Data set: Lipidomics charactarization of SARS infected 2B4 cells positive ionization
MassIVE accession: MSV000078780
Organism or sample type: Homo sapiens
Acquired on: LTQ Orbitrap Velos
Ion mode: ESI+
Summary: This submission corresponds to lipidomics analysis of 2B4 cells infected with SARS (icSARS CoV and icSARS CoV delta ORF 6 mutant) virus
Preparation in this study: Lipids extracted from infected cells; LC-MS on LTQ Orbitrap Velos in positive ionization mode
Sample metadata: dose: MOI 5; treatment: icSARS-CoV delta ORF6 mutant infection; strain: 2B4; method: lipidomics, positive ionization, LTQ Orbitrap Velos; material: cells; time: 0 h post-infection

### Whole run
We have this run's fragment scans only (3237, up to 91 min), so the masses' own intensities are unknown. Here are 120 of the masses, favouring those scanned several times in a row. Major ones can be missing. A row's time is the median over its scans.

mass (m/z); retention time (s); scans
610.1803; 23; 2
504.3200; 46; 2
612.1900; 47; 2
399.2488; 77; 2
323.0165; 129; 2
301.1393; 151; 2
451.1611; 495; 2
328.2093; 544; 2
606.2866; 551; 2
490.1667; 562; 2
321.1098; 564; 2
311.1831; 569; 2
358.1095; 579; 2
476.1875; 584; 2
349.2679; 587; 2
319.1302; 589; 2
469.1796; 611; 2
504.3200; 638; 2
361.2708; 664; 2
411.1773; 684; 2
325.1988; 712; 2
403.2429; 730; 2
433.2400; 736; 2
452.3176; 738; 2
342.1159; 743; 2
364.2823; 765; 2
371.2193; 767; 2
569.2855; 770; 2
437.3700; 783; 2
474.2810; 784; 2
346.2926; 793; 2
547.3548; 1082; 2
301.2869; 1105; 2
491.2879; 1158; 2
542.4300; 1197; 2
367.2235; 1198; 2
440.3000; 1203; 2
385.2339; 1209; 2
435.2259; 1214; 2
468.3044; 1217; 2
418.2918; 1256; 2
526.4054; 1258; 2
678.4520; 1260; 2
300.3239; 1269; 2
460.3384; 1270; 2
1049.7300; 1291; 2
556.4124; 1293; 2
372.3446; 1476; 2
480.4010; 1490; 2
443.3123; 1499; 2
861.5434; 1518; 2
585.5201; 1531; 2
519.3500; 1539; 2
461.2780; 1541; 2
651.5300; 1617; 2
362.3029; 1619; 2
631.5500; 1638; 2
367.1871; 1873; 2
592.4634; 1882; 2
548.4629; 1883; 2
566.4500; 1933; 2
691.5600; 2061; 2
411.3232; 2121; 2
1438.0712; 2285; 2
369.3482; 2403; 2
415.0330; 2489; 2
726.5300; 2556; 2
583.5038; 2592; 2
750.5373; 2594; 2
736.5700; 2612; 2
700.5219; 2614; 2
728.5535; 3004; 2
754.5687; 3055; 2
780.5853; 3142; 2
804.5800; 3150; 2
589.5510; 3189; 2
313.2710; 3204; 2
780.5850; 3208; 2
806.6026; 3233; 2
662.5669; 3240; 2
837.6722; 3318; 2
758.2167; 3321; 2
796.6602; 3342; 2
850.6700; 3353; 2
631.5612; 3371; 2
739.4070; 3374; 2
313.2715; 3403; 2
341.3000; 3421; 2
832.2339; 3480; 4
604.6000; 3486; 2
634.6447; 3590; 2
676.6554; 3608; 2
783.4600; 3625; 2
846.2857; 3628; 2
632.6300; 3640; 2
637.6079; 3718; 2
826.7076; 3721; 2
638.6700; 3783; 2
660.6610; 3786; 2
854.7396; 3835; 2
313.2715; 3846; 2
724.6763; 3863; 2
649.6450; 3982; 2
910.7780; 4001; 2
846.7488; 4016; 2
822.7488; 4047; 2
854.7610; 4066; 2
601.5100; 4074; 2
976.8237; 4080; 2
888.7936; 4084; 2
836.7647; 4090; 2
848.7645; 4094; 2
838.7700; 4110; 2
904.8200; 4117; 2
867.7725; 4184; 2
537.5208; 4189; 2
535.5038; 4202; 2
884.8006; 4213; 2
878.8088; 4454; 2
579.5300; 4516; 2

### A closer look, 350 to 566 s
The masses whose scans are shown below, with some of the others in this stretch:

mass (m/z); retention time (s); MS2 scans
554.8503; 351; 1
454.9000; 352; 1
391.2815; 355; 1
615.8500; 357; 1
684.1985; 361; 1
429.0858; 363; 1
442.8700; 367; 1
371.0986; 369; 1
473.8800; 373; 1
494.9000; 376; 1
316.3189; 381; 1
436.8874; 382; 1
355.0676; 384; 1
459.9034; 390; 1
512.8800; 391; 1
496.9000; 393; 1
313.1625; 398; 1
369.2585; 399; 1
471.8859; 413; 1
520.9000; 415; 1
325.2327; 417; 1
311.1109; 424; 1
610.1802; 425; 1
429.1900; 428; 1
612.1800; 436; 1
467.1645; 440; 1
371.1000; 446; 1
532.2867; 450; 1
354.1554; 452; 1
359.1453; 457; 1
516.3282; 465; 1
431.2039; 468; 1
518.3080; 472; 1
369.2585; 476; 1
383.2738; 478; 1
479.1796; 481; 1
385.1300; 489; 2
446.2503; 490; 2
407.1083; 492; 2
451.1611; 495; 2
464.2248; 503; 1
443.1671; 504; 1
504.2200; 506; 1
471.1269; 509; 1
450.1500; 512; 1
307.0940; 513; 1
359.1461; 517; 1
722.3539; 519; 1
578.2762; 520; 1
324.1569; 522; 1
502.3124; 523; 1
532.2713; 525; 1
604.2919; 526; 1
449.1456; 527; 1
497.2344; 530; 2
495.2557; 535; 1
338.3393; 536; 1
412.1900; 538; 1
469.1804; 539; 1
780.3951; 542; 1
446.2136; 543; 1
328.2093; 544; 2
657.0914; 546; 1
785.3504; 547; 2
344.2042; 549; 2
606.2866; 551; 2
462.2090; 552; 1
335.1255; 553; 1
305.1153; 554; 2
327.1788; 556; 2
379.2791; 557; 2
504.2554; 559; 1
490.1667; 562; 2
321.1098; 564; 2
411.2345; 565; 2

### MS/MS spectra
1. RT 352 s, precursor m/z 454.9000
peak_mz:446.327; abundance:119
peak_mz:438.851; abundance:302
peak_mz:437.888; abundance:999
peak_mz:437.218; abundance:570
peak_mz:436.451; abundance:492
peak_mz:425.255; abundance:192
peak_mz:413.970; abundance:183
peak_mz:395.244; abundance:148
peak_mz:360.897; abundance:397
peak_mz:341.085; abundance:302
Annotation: Likely inorganic or metal-containing ion. A better scan would help confirm this.

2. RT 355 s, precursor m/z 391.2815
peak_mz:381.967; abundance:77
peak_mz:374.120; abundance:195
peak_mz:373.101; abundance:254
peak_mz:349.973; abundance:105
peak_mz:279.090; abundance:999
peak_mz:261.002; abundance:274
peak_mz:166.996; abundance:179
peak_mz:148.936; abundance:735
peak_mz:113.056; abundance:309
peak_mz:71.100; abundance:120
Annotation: Ion formula probably C24H39O4+. A better scan would help confirm this. Some main peaks are unassigned, so the spectrum may be mixed.

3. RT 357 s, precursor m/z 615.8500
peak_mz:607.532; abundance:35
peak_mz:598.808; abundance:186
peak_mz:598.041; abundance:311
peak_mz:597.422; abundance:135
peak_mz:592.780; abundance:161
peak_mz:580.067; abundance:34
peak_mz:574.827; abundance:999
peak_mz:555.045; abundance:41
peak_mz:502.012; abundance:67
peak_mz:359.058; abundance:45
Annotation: Likely inorganic or metal-containing ion. A better scan would help confirm this.

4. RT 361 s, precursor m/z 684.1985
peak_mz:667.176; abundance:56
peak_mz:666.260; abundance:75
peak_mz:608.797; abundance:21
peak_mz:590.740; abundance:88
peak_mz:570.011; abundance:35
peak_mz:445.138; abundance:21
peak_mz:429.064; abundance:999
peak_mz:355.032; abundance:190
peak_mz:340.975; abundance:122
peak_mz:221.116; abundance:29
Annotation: Likely siloxane background ion. A better scan would help confirm this.

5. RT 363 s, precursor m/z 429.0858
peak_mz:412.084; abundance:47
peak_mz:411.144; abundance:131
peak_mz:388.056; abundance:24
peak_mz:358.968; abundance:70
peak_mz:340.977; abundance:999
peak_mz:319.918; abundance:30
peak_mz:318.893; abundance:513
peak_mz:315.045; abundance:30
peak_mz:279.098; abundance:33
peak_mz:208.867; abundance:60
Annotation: Likely siloxane background ion. A better scan would help confirm this.

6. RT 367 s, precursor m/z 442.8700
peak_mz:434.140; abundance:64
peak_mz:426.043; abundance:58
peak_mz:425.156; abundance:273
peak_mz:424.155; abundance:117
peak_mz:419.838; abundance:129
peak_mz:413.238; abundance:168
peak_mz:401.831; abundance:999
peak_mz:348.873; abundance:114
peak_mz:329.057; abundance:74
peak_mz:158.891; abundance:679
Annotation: Likely inorganic or metal-containing ion. A better scan would help confirm this.

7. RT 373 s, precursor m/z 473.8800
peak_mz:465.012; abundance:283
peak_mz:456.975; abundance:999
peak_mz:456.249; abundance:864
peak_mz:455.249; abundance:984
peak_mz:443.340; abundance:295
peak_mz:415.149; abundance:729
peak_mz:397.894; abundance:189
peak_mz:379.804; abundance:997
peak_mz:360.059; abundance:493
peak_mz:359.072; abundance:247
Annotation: Likely inorganic or metal-containing ion. A better scan would help confirm this.

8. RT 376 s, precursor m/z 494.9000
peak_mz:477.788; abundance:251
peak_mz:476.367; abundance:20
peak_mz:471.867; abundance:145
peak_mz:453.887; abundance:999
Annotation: Likely inorganic or metal-containing ion. A better scan would help confirm this.

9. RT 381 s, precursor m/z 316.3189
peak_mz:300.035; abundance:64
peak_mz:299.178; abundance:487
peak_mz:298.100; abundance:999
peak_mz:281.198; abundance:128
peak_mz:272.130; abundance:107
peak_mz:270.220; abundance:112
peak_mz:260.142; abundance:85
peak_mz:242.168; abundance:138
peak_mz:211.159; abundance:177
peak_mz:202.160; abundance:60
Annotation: Ion formula probably C19H42NO2+. Some main peaks are unassigned, so the spectrum may be mixed.

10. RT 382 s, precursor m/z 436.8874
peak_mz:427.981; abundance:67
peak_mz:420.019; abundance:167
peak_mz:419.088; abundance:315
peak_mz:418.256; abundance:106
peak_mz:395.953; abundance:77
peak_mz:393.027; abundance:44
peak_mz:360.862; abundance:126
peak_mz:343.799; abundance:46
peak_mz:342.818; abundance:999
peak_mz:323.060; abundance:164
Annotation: Likely inorganic or metal-containing ion. A better scan would help confirm this.

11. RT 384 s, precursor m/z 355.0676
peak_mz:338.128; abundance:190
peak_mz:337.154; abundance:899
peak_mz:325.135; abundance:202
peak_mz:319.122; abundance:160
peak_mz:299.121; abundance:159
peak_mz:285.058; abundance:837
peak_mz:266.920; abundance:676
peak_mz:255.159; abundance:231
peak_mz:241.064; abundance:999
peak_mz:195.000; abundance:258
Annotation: Likely siloxane background ion. A better scan would help confirm this.

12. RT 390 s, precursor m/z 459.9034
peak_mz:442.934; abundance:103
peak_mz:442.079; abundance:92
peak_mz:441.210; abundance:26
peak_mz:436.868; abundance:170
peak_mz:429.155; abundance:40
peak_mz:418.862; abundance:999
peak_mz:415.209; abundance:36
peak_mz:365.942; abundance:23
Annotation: Likely inorganic or metal-containing ion.

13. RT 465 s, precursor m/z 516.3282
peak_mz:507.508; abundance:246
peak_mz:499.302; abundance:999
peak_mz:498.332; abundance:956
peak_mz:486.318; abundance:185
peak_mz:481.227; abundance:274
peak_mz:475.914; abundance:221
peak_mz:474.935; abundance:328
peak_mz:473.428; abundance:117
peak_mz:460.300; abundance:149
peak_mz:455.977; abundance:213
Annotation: Ion formula probably C30H46NO6+. Some main peaks are unassigned, so the spectrum may be mixed.

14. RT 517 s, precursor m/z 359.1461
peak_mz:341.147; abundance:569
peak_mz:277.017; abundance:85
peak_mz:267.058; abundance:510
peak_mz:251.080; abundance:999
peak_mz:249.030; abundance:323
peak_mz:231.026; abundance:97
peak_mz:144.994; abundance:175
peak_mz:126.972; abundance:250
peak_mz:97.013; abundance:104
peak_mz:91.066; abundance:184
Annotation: Composition C20H23O6+; not identified further. A better scan would help confirm this. Some main peaks are unassigned, so the spectrum may be mixed.

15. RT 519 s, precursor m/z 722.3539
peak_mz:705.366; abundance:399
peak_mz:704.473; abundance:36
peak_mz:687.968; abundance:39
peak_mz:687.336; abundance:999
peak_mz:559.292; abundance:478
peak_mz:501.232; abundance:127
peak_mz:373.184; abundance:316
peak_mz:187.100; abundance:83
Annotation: Ion formula probably C33H56NO16+. A better scan would help confirm this. Some main peaks are unassigned, so the spectrum may be mixed.

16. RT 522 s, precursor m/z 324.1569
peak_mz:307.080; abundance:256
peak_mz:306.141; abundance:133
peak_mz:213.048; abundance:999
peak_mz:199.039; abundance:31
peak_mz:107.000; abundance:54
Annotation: Ion formula probably C20H22NO3+. A better scan would help confirm this. Some main peaks are unassigned, so the spectrum may be mixed.

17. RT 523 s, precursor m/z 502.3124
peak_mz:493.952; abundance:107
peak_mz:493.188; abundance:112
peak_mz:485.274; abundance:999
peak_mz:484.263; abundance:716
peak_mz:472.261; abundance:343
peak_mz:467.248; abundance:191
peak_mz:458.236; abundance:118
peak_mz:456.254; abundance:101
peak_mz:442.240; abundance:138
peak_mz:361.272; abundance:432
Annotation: Ion formula probably C29H44NO6+.

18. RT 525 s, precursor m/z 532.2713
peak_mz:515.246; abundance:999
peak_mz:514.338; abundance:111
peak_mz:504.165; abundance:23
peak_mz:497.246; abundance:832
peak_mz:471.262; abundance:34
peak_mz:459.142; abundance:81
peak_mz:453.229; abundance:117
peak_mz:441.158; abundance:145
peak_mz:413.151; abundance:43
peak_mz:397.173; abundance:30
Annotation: Ion formula probably C25H42NO11+. This ion alone may not settle the call.
Peak assignments:
- 453.229 C20H37O11+ (loss of C5H5N)
- 515.246 C25H39O11+ (loss of NH3)

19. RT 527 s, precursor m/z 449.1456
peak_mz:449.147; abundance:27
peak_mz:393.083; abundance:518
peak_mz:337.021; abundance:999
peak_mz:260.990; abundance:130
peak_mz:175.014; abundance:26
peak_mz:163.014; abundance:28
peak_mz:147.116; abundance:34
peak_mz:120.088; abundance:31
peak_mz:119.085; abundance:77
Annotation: Tentatively CC(C)(C)c1ccc(OP2(=O)OCC3(COP(=O)(O)OC3)CO2)c(C(C)(C)C)c1 (C19H30O8P2, [M+H]+).
Ranked candidates for C19H30O8P2 [M+H]+:
- 51% CC(C)(C)c1ccc(OP2(=O)OCC3(COP(=O)(O)OC3)CO2)c(C(C)(C)C)c1
- 49% none of these
Peak assignments:
- 119.085 C9H11+
- 260.990 C5H11O8P2+
- 337.021 C11H15O8P2+
- 393.083 C15H23O8P2+ (loss of C4H8)
- 449.147 C19H31O8P2+ (precursor)

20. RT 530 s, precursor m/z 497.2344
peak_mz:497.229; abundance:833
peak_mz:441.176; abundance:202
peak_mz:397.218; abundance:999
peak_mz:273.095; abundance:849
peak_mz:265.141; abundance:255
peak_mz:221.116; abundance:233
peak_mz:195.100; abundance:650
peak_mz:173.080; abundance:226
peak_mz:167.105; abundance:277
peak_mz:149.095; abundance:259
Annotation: Formula candidates: C25H37O10+, score 0.76. If right, neutral C25H36O10, [M+H]+. Under C25H37O10+: peaks explained: 397.218 C21H33O7+, 273.095 C12H17O7+, 265.141 C15H21O4+, 221.116 C13H17O3+, 195.100 C11H15O3+, 173.080 C8H13O4+, 167.105 C10H15O2+, 149.095 C10H13O+.

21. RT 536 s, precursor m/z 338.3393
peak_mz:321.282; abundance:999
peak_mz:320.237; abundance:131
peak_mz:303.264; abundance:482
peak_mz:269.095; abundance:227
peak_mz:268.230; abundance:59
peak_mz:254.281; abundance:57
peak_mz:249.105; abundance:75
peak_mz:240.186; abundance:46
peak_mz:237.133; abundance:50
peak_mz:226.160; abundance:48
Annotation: Composition C22H44NO+; not identified further. A better scan would help confirm this. Some main peaks are unassigned, so the spectrum may be mixed.

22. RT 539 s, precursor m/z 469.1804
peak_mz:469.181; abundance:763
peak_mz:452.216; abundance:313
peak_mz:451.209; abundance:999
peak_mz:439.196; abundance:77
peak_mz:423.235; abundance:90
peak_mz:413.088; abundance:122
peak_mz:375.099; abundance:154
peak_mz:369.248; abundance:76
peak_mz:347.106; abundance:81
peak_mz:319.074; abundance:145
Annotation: Ion formula probably C24H30NaO8+. A better scan would help confirm this. Some main peaks are unassigned, so the spectrum may be mixed.

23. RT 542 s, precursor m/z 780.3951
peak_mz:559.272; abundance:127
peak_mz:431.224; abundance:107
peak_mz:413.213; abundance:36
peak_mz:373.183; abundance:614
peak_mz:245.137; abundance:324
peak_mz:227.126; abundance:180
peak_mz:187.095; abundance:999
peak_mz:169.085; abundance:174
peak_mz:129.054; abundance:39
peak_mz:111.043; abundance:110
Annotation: Ion C36H62NO17+, likely [M+NH4]+ of C36H58O17; structure open.
Peak assignments:
- 111.043 C6H7O2+
- 169.085 C9H13O3+
- 187.095 C9H15O4+
- 227.126 C12H19O4+
- 245.137 C12H21O5+
- 373.183 C18H29O8+
- 431.224 C21H35O9+
- 559.272 C27H43O12+

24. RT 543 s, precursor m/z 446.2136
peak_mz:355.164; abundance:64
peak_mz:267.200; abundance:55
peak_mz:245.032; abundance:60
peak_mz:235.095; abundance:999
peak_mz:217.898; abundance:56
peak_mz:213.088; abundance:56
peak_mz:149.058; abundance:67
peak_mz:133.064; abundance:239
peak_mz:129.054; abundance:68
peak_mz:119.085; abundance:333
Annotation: Ion C24H32NO7+, likely [M+NH4]+ of C24H28O7; structure open.
Peak assignments:
- 119.085 C9H11+
- 129.054 C6H9O3+
- 133.064 C9H9O+
- 235.095 C13H15O4+

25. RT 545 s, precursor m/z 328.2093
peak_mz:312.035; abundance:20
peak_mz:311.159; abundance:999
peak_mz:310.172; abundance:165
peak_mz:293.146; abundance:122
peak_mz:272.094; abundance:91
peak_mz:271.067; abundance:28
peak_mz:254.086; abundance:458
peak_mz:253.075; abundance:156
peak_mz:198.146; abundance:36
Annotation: Ion formula probably C17H30NO5+. A better scan would help confirm this. Some main peaks are unassigned, so the spectrum may be mixed.

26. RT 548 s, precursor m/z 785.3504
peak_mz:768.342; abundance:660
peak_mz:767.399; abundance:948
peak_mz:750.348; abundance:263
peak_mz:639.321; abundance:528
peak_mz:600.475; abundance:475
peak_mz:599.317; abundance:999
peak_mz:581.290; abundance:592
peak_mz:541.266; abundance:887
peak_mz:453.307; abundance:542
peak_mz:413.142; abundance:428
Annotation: Composition C36H58NaO17+; not identified further. A better scan would help confirm this.

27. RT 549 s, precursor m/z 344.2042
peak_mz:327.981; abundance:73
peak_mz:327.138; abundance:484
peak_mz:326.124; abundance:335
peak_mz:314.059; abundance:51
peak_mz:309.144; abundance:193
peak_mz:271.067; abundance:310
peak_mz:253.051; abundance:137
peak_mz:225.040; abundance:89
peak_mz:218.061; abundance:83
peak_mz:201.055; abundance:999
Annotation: Ion formula probably C17H30NO6+. A better scan would help confirm this. Some main peaks are unassigned, so the spectrum may be mixed.

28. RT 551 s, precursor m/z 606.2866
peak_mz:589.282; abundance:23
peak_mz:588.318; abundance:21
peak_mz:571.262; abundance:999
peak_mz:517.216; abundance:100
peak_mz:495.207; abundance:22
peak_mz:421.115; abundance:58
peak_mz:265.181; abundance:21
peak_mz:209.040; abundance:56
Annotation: Composition C31H44NO11+; not identified further. A better scan would help confirm this. Some main peaks are unassigned, so the spectrum may be mixed.

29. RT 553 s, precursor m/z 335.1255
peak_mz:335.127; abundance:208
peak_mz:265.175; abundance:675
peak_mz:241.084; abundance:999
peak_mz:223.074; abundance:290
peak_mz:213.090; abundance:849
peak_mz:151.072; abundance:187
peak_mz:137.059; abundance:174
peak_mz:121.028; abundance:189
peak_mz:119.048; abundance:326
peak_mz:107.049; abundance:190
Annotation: Ion formula probably C21H19O4+.
Peak assignments:
- 107.049 C7H7O+
- 119.048 C8H7O+
- 121.028 C7H5O2+
- 137.059 C8H9O2+
- 213.090 C14H13O2+
- 223.074 C15H11O2+
- 241.084 C15H13O3+ (loss of C6H6O)
- 335.127 C21H19O4+ (precursor)

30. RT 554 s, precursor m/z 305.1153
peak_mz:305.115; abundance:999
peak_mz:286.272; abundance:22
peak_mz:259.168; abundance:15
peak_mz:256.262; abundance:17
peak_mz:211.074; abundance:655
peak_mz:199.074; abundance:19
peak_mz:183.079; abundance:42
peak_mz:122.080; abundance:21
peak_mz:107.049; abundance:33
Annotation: Composition C20H17O3+; not identified further.
Peak assignments:
- 107.049 C7H7O+
- 183.079 C13H11O+
- 211.074 C14H11O2+ (loss of C6H6O)
- 305.115 C20H17O3+ (precursor)

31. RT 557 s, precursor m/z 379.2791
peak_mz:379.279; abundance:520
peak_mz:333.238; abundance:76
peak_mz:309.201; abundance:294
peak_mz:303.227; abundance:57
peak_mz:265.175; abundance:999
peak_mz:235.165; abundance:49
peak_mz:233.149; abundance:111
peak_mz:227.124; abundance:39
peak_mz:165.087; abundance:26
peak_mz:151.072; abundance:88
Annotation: Formula candidates: C21H40NaO4+, score 0.22.

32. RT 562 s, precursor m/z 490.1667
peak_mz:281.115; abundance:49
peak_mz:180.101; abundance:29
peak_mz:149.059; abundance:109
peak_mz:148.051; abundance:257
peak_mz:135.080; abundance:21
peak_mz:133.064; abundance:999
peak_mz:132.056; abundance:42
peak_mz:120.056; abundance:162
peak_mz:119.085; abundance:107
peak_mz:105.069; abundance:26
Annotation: Formula only (level 4): ion C24H28NO10+; adduct uncertain.
Peak assignments:
- 119.085 C9H11+
- 120.056 C8H8O+•
- 133.064 C9H9O+
- 148.051 C9H8O2+•
- 149.059 C9H9O2+
- 281.115 C18H17O3+

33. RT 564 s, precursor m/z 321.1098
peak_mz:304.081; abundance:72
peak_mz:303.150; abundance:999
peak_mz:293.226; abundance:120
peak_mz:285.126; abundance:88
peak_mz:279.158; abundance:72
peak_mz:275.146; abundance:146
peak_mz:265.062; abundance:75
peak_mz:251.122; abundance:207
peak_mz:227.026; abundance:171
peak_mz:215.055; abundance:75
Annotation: Composition C20H17O4+; not identified further. A better scan would help confirm this. Some main peaks are unassigned, so the spectrum may be mixed.

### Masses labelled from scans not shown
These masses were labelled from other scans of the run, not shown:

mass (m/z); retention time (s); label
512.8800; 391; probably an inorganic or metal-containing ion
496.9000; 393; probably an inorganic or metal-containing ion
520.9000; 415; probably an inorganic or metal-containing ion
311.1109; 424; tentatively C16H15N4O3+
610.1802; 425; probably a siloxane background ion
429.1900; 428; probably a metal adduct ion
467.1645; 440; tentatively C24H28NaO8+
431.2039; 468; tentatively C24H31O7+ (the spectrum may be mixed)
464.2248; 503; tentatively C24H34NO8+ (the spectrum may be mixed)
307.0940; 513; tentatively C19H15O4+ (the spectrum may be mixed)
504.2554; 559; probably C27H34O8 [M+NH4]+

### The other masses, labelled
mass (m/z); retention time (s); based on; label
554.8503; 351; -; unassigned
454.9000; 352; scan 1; probably an inorganic or metal-containing ion
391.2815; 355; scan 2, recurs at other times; tentatively C24H39O4+ (the spectrum may be mixed) (perhaps background, or a peak's tail)
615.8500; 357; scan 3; probably an inorganic or metal-containing ion
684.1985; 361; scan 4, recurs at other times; probably a siloxane background ion (perhaps background, or a peak's tail)
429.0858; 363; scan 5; probably a siloxane background ion
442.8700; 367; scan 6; probably an inorganic or metal-containing ion
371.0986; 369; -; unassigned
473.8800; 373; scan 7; probably an inorganic or metal-containing ion
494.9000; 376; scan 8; probably an inorganic or metal-containing ion
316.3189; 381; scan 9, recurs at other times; tentatively C19H42NO2+ (the spectrum may be mixed) (perhaps background, or a peak's tail)
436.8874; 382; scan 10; probably an inorganic or metal-containing ion
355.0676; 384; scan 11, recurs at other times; probably a siloxane background ion (perhaps background, or a peak's tail)
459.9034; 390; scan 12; probably an inorganic or metal-containing ion
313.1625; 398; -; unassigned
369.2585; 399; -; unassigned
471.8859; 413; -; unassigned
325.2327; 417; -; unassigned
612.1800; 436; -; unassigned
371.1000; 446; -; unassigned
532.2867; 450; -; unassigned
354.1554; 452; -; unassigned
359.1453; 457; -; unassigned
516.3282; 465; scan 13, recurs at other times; tentatively C30H46NO6+ (the spectrum may be mixed) (perhaps background, or a peak's tail)
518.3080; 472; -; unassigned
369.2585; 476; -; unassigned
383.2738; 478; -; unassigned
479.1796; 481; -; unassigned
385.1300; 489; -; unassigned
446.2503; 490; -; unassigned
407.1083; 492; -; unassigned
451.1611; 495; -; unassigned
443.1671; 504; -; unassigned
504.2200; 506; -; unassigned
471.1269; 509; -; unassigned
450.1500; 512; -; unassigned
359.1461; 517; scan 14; probably C20H23O6+ (the spectrum may be mixed)
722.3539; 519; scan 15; tentatively C33H56NO16+ (the spectrum may be mixed)
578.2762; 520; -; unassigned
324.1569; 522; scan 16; tentatively C20H22NO3+ (the spectrum may be mixed)
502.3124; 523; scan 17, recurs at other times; tentatively C29H44NO6+ (perhaps background, or a peak's tail)
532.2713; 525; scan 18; tentatively C25H42NO11+
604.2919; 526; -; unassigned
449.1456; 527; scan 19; tentatively CC(C)(C)c1ccc(OP2(=O)OCC3(COP(=O)(O)OC3)CO2)c(C(C)(C)C)c1, C19H30O8P2 [M+H]+, usually a lab contaminant
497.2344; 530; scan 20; unassigned
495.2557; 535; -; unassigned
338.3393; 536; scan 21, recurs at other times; probably C22H44NO+ (the spectrum may be mixed) (perhaps background, or a peak's tail)
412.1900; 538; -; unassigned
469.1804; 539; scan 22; tentatively C24H30NaO8+ (the spectrum may be mixed)
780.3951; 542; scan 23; probably C36H58O17 [M+NH4]+
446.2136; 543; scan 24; probably C24H28O7 [M+NH4]+
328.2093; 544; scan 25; tentatively C17H30NO5+ (the spectrum may be mixed)
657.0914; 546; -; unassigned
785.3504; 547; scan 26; probably C36H58NaO17+
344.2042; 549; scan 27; tentatively C17H30NO6+ (the spectrum may be mixed)
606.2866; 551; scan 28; probably C31H44NO11+ (the spectrum may be mixed)
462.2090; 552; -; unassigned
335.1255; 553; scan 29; tentatively C21H19O4+
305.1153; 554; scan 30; C20H17O3+
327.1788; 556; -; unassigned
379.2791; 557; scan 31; unassigned
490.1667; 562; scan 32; C24H28NO10+
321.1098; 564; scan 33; probably C20H17O4+ (the spectrum may be mixed)
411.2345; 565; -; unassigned